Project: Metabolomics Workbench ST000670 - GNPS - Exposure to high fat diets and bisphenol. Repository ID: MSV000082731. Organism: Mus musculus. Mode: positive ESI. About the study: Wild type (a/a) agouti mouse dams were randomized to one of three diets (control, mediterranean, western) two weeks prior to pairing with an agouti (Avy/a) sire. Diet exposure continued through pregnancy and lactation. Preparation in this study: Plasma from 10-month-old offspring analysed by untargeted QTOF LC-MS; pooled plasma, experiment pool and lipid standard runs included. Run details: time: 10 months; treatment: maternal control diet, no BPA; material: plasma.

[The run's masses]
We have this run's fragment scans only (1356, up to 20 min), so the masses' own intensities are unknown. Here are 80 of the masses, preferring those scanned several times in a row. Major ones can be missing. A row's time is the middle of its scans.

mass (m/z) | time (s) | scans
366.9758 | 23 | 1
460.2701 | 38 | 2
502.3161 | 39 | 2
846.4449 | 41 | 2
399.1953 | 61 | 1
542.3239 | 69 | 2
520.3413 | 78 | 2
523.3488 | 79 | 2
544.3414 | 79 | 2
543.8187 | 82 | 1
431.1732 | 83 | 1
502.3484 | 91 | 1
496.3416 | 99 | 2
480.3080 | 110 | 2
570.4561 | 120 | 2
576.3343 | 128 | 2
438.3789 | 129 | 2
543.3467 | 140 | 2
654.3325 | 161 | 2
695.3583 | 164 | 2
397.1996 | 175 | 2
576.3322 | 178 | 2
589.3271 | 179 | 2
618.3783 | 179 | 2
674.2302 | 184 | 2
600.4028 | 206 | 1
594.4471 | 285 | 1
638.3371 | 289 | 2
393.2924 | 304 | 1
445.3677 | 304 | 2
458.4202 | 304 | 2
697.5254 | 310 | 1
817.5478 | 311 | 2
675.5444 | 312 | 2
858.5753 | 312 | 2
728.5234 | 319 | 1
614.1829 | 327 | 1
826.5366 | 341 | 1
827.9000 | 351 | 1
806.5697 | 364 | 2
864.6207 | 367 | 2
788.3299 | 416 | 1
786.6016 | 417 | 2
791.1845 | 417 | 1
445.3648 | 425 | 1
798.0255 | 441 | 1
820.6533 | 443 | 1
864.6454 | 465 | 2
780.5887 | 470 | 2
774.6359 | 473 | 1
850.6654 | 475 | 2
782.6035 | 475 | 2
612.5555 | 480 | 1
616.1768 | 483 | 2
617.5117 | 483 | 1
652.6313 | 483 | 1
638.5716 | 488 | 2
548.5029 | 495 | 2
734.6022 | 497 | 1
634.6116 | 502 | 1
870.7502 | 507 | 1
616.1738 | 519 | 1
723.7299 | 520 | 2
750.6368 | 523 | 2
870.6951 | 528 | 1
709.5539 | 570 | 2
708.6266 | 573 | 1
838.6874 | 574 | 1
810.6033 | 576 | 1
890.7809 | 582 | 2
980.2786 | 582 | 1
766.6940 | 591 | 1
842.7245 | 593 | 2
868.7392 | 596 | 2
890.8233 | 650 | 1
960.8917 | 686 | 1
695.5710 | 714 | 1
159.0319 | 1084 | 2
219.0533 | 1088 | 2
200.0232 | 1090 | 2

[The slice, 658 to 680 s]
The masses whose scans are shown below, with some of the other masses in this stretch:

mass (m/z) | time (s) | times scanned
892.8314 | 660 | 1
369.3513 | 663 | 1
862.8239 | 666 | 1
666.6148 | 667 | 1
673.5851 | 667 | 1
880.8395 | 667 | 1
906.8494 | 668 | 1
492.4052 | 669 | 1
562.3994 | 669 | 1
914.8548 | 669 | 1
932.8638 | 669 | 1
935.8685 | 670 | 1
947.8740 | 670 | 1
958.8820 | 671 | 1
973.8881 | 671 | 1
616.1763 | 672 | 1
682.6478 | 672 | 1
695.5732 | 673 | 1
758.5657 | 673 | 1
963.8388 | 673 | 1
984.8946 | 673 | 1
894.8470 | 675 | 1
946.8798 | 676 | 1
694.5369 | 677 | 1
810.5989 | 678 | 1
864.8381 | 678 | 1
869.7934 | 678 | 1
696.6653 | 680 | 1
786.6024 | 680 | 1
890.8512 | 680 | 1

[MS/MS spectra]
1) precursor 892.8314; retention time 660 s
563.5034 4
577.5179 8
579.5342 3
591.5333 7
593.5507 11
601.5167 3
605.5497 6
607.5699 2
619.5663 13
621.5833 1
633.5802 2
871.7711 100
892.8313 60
Ion formula C56H110NO6+; adduct and structure open. This scan alone may not settle the call. Some main peaks are unassigned, so the spectrum may be mixed.

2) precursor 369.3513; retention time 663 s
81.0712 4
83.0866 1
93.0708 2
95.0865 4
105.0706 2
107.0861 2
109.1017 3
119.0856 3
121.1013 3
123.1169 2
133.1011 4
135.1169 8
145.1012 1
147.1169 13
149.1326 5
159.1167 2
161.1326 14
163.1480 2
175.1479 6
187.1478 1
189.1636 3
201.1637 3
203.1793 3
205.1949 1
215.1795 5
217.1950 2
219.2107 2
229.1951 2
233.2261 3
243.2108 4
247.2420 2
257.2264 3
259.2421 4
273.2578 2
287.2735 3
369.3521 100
Assigned ions: 161.1326 C12H17+, 147.1169 C11H15+, 135.1169 C10H15+. Ion formula C27H45+; adduct and structure open. Likely class: Steroids and steroid derivatives.

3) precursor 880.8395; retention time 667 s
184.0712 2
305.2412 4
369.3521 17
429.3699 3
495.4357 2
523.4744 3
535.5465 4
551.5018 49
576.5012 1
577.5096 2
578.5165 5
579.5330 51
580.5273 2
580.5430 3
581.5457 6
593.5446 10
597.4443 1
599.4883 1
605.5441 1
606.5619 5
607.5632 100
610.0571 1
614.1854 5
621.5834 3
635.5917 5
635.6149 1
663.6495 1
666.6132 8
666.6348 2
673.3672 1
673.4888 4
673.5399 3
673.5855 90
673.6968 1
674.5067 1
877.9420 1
Peaks explained: 607.5632 C39H75O4+, 579.5330 C37H71O4+. Best ion formula, uncertain: C55H110NO6+.

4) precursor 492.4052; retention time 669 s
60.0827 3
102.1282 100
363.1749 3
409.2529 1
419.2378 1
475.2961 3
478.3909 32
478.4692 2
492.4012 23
Assigned product ions: 478.3909 C29H52NO4+, 102.1282 C6H16N+. Best ion formula, uncertain: C30H54NO4+.

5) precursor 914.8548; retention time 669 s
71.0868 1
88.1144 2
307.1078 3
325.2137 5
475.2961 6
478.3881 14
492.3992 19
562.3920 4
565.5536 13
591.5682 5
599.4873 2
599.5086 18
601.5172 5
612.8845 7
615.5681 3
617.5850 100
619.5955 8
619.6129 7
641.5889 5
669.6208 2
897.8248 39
Mass differences fit NH3 to 897.8248. Assigned ions: 897.8248 C59H109O5+, 617.5850 C41H77O3+. Best ion formula, uncertain: C59H112NO5+.

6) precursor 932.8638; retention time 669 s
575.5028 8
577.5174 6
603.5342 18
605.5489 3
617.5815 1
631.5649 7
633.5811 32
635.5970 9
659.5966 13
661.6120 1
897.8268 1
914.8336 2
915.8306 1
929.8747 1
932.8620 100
Assigned ions: 633.5811 C41H77O4+, 603.5342 C39H71O4+. triacylglycerol; TG 56:2; C59H110O6; [M+NH4]+. Sum composition; the individual chains are not resolved.

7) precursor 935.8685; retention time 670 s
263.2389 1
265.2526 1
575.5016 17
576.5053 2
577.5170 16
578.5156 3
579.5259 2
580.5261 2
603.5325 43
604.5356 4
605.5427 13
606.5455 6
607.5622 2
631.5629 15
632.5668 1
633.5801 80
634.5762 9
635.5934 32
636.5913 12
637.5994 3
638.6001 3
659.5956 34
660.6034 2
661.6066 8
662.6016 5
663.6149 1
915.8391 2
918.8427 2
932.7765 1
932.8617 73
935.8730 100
Best ion formula, uncertain: C58H115N2O6+. Another ion of the same compound would help confirm this.

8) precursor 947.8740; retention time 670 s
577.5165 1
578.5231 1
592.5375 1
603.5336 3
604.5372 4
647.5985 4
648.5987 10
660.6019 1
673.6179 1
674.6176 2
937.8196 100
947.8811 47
Ion formula C59H115N2O6+; adduct and structure open. Another ion of the same compound would help confirm this. Some main peaks are unassigned, so the spectrum may be mixed.

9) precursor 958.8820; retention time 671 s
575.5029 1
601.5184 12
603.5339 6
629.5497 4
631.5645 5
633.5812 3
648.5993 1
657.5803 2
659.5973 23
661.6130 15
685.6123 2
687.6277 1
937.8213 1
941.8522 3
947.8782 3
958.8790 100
Fragments: 661.6130 C43H81O4+, 659.5973 C43H79O4+, 601.5184 C39H69O4+. triacylglycerol; TG 58:3; C61H112O6; [M+NH4]+.

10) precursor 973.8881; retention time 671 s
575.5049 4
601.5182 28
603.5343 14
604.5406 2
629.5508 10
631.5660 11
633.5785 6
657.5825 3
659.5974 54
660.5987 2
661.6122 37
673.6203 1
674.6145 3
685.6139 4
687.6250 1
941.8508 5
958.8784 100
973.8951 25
Best ion formula, uncertain: C61H117N2O6+. Another ion of the same compound would help confirm this.

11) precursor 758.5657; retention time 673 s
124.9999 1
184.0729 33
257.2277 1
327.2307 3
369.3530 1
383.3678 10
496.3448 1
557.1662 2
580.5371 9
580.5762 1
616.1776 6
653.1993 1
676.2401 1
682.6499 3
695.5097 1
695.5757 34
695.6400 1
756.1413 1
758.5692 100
Fragment formulas: 383.3678 C28H47+, 184.0729 C5H15NO4P+. Fragments are those of a phosphatidylcholine. Mass fits PC 34:2, C42H80NO8P, as [M+H]+.

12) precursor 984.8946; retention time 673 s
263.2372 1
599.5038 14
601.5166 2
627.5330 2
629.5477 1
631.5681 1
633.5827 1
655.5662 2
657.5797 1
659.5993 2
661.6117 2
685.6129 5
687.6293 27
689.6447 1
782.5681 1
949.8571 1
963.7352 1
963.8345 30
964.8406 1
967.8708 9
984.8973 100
Fragments: 967.8708 C63H115O6+, 687.6293 C45H83O4+, 685.6129 C45H81O4+, 599.5038 C39H67O4+. Level 3: TG 60:4 | C63H114O6 | [M+NH4]+.

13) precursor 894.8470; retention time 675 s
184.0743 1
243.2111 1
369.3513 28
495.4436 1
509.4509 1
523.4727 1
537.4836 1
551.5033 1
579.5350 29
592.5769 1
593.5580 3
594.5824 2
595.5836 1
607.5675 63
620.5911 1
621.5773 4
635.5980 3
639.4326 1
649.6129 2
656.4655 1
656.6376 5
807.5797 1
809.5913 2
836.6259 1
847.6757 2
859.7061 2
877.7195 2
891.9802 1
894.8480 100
Peaks explained: 607.5675 C39H75O4+, 579.5350 C37H71O4+, 369.3513 C27H45+. [M+NH4]+ of TG 53:0, C56H108O6 (rule-based lipid annotation).

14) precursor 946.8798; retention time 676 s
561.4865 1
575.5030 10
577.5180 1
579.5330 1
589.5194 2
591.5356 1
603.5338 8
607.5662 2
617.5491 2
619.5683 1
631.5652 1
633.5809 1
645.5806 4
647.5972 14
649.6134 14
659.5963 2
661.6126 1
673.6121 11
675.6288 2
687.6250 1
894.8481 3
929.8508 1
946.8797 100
Fragment formulas: 673.6121 C44H81O4+, 649.6134 C42H81O4+, 647.5972 C42H79O4+, 575.5030 C37H67O4+. Ion formula C60H116NO6+; adduct and structure open. Likely class: Glycerolipids.

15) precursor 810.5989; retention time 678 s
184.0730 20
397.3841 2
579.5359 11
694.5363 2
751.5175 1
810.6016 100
Peaks explained: 579.5359 C37H71O4+, 397.3841 C29H49+, 184.0730 C5H15NO4P+. [M+H]+ of PC 38:4, C46H84NO8P (rule-based lipid annotation).

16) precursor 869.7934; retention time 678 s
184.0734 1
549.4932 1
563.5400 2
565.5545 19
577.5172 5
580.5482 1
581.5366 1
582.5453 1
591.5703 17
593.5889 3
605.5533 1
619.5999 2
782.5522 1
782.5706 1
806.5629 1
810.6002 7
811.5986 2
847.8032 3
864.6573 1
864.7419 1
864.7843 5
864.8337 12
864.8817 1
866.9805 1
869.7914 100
Best ion formula, uncertain: C55H106NaO5+.

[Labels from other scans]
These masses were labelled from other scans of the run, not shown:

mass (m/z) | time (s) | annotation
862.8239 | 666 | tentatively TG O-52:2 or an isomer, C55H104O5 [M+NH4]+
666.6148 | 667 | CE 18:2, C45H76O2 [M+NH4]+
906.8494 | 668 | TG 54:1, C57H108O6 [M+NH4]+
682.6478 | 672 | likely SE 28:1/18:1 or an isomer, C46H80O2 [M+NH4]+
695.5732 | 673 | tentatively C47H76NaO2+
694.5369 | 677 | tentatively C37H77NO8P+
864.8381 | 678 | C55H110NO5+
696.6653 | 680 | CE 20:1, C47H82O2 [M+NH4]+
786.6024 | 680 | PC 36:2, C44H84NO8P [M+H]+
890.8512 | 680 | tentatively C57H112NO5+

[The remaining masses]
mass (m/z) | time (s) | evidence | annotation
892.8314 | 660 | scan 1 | probably C56H110NO6+ (the spectrum may be mixed)
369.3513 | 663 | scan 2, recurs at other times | C27H45+ (perhaps background, or a peak's tail)
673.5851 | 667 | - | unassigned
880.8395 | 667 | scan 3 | tentatively C55H110NO6+
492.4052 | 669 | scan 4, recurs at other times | tentatively C30H54NO4+ (perhaps background, or a peak's tail)
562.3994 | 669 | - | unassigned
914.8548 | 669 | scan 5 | tentatively C59H112NO5+
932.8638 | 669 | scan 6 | TG 56:2, C59H110O6 [M+NH4]+
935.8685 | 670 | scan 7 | tentatively C58H115N2O6+
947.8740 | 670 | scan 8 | probably C59H115N2O6+ (the spectrum may be mixed)
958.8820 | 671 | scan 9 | TG 58:3, C61H112O6 [M+NH4]+
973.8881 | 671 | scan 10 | tentatively C61H117N2O6+
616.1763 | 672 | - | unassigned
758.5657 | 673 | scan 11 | PC 34:2, C42H80NO8P [M+H]+
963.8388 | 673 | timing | probably [M+Na]+ of the molecule that gives 958.8820 (TG 58:3)
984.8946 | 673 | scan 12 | TG 60:4, C63H114O6 [M+NH4]+
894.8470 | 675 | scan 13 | TG 53:0, C56H108O6 [M+NH4]+
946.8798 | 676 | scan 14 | C60H116NO6+
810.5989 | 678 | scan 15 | PC 38:4, C46H84NO8P [M+H]+
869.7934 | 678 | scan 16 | tentatively C55H106NaO5+

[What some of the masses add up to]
- At 671 s, 2 masses probably come from one molecule, TG 58:3 (C61H112O6): 958.8820 [M+NH4]+ and 963.8388 [M+Na]+.